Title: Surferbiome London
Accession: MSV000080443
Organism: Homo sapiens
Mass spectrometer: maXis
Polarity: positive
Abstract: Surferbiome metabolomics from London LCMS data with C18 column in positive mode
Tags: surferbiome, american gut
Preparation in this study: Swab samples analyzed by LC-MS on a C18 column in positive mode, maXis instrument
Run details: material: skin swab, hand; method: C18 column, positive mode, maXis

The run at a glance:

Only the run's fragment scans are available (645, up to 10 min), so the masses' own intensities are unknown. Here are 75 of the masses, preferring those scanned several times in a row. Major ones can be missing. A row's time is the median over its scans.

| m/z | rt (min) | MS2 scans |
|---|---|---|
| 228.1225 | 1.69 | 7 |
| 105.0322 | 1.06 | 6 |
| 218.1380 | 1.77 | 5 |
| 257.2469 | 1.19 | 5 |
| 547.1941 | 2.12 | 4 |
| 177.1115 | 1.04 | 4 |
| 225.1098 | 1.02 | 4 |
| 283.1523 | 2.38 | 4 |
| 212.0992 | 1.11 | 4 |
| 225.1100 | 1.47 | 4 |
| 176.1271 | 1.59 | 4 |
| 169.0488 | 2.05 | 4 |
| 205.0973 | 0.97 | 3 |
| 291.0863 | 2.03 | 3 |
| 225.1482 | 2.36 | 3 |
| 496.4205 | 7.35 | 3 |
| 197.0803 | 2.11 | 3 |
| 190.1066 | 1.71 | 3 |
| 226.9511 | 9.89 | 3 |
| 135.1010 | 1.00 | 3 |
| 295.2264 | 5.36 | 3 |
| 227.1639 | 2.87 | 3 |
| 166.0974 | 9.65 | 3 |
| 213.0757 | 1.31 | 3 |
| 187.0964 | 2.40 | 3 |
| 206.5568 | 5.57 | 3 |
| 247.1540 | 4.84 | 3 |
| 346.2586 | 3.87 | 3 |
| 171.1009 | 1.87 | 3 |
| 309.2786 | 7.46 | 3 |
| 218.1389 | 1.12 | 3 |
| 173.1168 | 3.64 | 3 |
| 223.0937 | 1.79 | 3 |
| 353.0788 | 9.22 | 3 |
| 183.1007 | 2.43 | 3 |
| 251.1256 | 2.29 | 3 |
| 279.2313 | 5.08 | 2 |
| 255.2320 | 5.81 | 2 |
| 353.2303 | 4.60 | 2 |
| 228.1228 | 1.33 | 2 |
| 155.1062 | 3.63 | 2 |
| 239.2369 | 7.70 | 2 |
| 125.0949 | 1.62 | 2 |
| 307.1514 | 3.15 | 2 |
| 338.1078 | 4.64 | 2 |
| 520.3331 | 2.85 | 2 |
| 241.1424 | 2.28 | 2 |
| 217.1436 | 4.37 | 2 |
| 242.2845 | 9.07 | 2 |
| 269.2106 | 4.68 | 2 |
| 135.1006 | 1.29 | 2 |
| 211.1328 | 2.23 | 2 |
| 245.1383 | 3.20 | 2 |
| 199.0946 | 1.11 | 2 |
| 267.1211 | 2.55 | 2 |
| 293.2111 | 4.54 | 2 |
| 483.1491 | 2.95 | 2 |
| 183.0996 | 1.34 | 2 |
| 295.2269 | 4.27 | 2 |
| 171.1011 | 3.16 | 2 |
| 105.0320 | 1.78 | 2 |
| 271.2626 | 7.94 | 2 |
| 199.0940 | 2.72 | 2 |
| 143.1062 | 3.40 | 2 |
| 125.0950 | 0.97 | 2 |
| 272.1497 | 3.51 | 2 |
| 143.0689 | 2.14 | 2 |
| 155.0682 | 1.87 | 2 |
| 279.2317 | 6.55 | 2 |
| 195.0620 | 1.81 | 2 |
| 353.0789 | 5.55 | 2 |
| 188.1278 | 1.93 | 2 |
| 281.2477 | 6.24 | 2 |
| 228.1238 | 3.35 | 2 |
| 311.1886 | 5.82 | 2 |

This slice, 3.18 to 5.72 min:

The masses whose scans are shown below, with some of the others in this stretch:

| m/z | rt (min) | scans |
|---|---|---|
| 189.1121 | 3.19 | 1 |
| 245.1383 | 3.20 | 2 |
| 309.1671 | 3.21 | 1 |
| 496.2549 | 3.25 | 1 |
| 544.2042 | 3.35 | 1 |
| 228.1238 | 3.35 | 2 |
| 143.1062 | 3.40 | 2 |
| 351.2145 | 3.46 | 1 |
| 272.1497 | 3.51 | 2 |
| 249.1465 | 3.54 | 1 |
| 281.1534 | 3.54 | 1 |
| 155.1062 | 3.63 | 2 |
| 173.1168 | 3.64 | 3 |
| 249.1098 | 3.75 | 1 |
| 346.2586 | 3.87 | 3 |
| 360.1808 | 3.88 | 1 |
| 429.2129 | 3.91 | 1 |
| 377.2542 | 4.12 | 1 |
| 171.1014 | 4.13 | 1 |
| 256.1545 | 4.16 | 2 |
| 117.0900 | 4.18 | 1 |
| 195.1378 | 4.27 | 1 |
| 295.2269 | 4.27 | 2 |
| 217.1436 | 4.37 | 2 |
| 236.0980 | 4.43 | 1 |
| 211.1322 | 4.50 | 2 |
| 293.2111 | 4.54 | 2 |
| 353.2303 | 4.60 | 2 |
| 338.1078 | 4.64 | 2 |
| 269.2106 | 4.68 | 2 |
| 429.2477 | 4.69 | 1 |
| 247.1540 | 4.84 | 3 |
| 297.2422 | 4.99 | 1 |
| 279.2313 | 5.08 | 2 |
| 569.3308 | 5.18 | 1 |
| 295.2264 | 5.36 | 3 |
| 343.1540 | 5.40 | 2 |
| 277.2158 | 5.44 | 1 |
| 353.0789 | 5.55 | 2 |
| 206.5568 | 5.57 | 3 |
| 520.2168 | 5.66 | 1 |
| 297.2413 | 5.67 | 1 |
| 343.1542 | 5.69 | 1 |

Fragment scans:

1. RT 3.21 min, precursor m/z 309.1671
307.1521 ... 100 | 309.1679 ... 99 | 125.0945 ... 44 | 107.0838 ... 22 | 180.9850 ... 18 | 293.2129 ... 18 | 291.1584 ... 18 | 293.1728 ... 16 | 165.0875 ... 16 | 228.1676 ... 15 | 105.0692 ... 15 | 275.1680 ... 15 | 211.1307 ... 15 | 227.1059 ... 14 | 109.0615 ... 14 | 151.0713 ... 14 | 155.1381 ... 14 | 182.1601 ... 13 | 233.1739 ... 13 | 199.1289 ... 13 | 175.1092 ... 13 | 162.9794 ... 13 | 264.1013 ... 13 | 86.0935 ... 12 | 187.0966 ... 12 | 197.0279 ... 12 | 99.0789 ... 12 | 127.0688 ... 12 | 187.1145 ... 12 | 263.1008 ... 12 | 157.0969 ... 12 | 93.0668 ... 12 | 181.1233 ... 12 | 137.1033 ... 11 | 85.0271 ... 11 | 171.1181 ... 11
Small ions: 105.0692 C8H9+.

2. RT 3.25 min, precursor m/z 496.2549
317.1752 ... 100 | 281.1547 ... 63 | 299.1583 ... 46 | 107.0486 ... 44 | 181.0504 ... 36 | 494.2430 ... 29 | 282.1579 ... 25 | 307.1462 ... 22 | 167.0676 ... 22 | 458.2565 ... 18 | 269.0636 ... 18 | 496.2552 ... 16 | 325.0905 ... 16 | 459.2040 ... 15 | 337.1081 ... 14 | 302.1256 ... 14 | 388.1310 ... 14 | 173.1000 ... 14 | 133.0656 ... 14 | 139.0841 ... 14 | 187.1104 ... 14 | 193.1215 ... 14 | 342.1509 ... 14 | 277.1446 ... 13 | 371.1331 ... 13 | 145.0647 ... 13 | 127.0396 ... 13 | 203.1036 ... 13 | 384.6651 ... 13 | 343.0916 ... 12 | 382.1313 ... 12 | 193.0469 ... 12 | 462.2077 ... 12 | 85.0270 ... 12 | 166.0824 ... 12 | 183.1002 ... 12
The ion is C25H38NO9+. A better scan would help confirm this.

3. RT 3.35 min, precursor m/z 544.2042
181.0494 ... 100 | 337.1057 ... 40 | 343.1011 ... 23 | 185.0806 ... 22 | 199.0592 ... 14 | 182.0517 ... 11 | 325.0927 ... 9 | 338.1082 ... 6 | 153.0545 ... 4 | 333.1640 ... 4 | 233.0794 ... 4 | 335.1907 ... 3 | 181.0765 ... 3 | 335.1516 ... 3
[M+NH4]+ of C24H30O13; a weak lead is COc1cc(C(=O)OCC2OC(Oc3cc(OC)c(OC)c(OC)c3)C(O)C(O)C2O)cc(OC)c1O or something close to it.
Assigned peaks: 343.1011: C15H19O9+; 199.0592: C9H11O5+; 185.0806: C9H13O4+; 181.0494: C9H9O4+; 153.0545: C8H9O3+
Candidates for C24H30O13 [M+NH4]+, with the chance of each: 0.20 COc1cc(C(=O)OCC2OC(Oc3cc(OC)c(OC)c(OC)c3)C(O)C(O)C2O)cc(OC)c1O; 0.06 COc1cc(C(=O)OCC2OC(Oc3c(OC)cc(CO)cc3OC)C(O)C(O)C2O)cc(OC)c1O (in silico); 0.74 other

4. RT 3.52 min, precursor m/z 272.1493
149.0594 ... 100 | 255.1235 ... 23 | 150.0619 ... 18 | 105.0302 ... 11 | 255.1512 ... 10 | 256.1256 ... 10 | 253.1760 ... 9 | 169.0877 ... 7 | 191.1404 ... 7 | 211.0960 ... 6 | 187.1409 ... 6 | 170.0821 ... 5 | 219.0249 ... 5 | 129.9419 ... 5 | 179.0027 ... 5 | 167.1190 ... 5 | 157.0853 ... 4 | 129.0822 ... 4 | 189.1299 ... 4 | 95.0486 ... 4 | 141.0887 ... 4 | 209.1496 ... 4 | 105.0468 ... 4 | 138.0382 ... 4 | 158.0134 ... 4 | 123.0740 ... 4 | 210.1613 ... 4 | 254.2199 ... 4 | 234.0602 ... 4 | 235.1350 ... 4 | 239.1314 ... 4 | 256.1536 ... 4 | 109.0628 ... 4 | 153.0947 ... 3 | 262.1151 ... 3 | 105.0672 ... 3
Best ion formula, uncertain: C13H22NO5+.
Assigned peaks: 211.0960: C11H15O4+ (loss of C2H7NO); 157.0853: C8H13O3+; 149.0594: C9H9O2+; 95.0486: C6H7O+

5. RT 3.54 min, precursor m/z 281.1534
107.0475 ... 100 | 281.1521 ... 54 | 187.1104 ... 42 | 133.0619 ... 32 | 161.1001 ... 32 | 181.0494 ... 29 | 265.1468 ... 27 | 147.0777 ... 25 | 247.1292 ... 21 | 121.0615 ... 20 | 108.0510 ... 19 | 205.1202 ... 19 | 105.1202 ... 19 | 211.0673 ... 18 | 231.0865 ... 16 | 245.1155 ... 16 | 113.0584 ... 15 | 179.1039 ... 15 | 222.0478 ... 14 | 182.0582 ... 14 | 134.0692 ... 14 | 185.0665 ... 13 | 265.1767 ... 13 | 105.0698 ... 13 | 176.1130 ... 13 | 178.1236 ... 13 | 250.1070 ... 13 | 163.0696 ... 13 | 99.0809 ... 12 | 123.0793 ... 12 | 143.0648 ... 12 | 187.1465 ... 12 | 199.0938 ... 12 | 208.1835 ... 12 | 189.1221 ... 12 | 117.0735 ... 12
Best ion formula, uncertain: C19H21O2+. Much of the strong signal is not assigned to this ion.

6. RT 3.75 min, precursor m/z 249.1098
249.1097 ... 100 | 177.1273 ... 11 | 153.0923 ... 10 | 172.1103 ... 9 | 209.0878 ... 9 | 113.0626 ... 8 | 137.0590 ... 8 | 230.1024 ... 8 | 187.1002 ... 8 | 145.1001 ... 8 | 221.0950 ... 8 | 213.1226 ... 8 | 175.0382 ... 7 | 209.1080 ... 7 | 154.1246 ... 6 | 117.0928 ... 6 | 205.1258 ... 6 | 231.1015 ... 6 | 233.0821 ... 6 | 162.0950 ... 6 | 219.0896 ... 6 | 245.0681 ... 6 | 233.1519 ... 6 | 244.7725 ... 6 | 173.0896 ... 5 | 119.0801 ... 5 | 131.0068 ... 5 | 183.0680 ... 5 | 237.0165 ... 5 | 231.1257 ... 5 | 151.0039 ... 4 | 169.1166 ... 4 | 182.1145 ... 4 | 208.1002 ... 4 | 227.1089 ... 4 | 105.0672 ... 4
The ion is C12H18NaO4+. Another ion of the same compound would help confirm this.

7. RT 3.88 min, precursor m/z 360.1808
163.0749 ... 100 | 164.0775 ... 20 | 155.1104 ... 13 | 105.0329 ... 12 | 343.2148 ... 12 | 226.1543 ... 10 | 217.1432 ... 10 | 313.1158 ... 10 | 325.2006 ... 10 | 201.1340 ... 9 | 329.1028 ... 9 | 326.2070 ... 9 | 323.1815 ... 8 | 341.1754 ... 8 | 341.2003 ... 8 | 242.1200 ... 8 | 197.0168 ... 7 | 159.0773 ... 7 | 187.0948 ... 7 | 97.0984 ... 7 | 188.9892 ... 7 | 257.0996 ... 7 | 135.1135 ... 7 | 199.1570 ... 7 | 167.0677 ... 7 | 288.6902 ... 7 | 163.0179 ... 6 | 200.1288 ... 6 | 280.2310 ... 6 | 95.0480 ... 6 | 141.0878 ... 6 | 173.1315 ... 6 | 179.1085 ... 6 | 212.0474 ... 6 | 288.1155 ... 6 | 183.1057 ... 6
Best ion formula, uncertain: C20H26NO5+.
Assigned peaks: 217.1432: C11H21O4+; 187.0948: C9H15O4+; 173.1315: C13H17+; 163.0749: C10H11O2+; 105.0329: C7H5O+; 95.0480: C6H7O+

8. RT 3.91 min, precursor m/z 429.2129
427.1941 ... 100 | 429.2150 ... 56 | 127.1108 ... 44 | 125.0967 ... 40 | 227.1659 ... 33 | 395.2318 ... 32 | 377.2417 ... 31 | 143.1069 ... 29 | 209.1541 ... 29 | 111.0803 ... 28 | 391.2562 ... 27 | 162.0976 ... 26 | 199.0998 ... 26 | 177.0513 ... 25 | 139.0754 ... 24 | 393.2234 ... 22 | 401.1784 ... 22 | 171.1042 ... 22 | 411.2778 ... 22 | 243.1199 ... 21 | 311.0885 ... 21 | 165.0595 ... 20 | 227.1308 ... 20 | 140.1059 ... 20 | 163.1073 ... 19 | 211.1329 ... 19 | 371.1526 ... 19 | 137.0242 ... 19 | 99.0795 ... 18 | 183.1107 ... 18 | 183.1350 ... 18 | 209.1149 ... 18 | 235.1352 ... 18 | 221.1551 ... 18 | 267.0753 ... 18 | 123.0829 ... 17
Neutral losses: C2H4 to 401.1784. Small ions: 143.1069 C8H15O2+, 111.0803 C7H11O+.

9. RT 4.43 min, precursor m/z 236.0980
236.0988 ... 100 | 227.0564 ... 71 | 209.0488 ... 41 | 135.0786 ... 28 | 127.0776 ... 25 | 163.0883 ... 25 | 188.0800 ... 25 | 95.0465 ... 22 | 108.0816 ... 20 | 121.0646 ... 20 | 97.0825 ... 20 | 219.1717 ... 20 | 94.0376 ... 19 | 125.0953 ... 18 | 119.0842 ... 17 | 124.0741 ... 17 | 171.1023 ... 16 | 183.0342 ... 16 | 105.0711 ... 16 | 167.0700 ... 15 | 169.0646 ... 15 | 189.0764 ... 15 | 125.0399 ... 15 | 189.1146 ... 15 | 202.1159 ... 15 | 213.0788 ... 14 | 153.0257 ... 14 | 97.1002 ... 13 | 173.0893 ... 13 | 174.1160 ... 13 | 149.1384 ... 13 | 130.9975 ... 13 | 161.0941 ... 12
No annotation.

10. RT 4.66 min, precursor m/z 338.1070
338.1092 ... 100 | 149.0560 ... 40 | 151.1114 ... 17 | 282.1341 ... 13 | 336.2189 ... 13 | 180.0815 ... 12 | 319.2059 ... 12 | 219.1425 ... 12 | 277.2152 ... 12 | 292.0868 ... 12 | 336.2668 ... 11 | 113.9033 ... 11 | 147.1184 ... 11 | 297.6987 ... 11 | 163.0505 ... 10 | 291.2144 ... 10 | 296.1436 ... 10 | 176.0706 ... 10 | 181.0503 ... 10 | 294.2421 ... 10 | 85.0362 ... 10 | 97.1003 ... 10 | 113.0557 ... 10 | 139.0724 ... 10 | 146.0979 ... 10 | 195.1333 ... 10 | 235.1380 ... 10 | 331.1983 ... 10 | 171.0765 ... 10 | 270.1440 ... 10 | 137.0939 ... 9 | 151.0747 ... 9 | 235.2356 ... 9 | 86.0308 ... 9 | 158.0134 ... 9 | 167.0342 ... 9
Small ions: 151.1114 C10H15O+, 97.1003 C7H13+.

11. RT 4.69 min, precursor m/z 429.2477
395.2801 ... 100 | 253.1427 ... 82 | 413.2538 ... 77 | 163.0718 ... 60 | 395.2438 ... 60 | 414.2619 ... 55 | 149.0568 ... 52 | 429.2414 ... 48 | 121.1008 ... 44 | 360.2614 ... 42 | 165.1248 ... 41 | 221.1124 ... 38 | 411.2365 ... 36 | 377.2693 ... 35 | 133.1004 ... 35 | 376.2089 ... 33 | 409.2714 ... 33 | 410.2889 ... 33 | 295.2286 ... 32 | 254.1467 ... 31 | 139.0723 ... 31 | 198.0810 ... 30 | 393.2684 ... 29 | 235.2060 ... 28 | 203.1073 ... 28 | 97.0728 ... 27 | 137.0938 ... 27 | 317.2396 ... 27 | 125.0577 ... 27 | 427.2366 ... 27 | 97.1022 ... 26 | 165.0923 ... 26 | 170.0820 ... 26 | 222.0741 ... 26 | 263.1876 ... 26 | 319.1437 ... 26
Neutral losses: H2O to 411.2365, HCl to 393.2684. Small ions: 133.1004 C10H13+, 121.1008 C9H13+.

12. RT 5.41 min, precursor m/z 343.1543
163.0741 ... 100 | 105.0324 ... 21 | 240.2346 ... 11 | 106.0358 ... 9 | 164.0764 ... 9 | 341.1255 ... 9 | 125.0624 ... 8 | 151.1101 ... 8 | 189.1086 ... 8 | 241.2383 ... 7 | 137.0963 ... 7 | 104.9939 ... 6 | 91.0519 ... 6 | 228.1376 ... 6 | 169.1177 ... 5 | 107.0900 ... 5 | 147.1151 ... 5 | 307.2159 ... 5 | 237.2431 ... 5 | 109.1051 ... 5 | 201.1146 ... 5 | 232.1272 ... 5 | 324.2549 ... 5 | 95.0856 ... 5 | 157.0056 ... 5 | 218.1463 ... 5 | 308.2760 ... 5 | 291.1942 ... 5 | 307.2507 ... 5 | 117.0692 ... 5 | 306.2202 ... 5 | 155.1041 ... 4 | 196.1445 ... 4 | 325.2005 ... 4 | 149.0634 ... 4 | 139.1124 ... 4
[M+H]+ of C20H22O5; probably Di(propylene glycol) dibenzoate, CC(COCC(C)OC(=O)c1ccccc1)OC(=O)c1ccccc1 or a near isomer.
Assigned peaks: 163.0741: C10H11O2+; 137.0963: C9H13O+; 117.0692: C9H9+; 105.0324: C7H5O+; 95.0856: C7H11+
Candidates for C20H22O5 [M+H]+, with the chance of each: 0.43 Di(propylene glycol) dibenzoate, CC(COCC(C)OC(=O)c1ccccc1)OC(=O)c1ccccc1; 0.05 3-(3-benzoyloxypropoxy)propyl benzoate, O=C(OCCCOCCCOC(=O)c1ccccc1)c1ccccc1; 0.03 2-(2-benzoyloxypropoxy)propyl benzoate, CC(COC(=O)c1ccccc1)OCC(C)OC(=O)c1ccccc1; 0.49 other

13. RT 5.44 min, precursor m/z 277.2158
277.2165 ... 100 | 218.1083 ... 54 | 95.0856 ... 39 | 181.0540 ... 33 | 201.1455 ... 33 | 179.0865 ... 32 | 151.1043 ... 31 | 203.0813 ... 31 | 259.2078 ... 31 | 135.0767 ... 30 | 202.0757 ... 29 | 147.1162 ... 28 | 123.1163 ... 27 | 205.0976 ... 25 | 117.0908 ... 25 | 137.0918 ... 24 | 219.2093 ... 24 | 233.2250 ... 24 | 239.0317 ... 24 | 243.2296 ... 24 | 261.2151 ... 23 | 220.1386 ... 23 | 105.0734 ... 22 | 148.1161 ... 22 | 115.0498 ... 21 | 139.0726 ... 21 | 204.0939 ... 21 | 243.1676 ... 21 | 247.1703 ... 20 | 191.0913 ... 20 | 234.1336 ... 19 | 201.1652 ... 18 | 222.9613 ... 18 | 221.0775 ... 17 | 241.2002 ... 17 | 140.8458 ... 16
Best ion formula, uncertain: C18H29O2+. Much of the strong signal is not assigned to this ion.

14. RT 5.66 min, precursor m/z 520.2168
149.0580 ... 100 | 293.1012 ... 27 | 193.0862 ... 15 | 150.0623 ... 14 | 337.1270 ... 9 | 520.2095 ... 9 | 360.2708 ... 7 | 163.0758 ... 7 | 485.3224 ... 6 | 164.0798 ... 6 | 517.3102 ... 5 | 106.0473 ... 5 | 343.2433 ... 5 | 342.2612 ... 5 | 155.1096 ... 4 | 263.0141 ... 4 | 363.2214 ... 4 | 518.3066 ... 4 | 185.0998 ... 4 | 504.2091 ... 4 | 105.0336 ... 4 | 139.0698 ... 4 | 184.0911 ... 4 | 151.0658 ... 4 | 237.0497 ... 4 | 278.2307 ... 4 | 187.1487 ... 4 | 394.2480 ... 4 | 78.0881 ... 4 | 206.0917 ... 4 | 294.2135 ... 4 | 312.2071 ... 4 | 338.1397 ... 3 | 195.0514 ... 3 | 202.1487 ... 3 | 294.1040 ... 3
Best ion formula, uncertain: C26H34NO10+. A better scan would help confirm this. Much of the strong signal is not assigned to this ion.

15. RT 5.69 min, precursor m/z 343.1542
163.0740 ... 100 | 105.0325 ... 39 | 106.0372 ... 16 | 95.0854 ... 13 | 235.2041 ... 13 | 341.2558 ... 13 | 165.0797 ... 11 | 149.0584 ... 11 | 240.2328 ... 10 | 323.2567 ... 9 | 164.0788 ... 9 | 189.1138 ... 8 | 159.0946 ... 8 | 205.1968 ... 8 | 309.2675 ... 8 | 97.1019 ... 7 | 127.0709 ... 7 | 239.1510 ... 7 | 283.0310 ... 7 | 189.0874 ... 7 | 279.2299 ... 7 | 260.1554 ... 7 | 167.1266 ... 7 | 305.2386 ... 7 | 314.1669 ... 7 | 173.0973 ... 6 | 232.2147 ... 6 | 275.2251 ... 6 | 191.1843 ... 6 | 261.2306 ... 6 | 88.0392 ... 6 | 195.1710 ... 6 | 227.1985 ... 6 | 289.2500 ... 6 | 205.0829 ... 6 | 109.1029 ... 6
[M+H]+ of C20H22O5; a weak lead is Di(propylene glycol) dibenzoate, CC(COCC(C)OC(=O)c1ccccc1)OC(=O)c1ccccc1 or something close to it.
Assigned peaks: 163.0740: C10H11O2+; 149.0584: C9H9O2+; 105.0325: C7H5O+; 95.0854: C7H11+
Candidates for C20H22O5 [M+H]+, with the chance of each: 0.43 Di(propylene glycol) dibenzoate, CC(COCC(C)OC(=O)c1ccccc1)OC(=O)c1ccccc1; 0.06 3-(3-benzoyloxypropoxy)propyl benzoate, O=C(OCCCOCCCOC(=O)c1ccccc1)c1ccccc1; 0.06 2-(2-benzoyloxypropoxy)propyl benzoate, CC(COC(=O)c1ccccc1)OCC(C)OC(=O)c1ccccc1; 0.45 other

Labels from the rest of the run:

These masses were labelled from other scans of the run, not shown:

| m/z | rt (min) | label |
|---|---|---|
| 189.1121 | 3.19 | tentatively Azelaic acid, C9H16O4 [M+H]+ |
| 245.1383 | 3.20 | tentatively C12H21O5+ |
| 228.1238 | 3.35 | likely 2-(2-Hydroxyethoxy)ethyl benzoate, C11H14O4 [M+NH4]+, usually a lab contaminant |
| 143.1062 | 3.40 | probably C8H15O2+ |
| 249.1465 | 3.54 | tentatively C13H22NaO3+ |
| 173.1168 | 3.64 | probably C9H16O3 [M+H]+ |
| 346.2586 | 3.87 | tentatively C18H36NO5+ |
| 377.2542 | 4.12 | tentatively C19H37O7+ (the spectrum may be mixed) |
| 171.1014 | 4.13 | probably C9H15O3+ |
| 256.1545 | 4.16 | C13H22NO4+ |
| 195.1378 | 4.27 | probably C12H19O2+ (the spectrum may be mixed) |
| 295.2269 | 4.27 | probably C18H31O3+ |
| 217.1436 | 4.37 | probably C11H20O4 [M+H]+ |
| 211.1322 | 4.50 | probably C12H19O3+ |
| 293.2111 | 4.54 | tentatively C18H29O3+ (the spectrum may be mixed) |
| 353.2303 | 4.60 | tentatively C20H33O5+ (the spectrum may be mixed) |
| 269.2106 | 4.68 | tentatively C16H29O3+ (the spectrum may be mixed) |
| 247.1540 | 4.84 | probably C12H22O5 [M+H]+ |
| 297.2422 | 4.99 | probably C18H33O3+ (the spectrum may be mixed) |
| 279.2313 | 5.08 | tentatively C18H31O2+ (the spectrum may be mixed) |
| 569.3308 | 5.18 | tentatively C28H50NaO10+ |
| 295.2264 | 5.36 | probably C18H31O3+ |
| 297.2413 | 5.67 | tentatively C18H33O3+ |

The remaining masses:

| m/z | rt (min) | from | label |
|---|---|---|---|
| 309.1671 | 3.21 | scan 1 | unknown |
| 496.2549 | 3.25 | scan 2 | probably C25H38NO9+ |
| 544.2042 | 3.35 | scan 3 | tentatively COc1cc(C(=O)OCC2OC(Oc3cc(OC)c(OC)c(OC)c3)C(O)C(O)C2O)cc(OC)c1O or an isomer, C24H30O13 [M+NH4]+ |
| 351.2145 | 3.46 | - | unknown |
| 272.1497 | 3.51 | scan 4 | tentatively C13H22NO5+ |
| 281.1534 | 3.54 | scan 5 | tentatively C19H21O2+ (the spectrum may be mixed) |
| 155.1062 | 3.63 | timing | probably [M+H-H2O]+ of the molecule that gives 173.1168 (C9H16O3) |
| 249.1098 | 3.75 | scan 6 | probably C12H18NaO4+ |
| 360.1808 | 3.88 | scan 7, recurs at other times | tentatively C20H26NO5+ (perhaps background, or a peak's tail) |
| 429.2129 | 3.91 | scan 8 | unknown |
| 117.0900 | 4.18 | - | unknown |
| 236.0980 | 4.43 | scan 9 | unknown |
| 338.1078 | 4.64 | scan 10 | unknown |
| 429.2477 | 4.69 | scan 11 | unknown |
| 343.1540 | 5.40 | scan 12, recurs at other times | likely Di(propylene glycol) dibenzoate or an isomer, C20H22O5 [M+H]+, usually a lab contaminant (perhaps background, or a peak's tail) |
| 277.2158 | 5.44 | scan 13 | tentatively C18H29O2+ (the spectrum may be mixed) |
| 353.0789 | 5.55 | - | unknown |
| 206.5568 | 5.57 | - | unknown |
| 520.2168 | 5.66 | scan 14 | tentatively C26H34NO10+ (the spectrum may be mixed) |
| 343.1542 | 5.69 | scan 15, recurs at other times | tentatively Di(propylene glycol) dibenzoate or an isomer, C20H22O5 [M+H]+, usually a lab contaminant (perhaps background, or a peak's tail) |

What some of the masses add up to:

- At 3.64 min, 2 masses probably come from one molecule, C9H16O3: 173.1168 [M+H]+ and 155.1062 [M+H-H2O]+.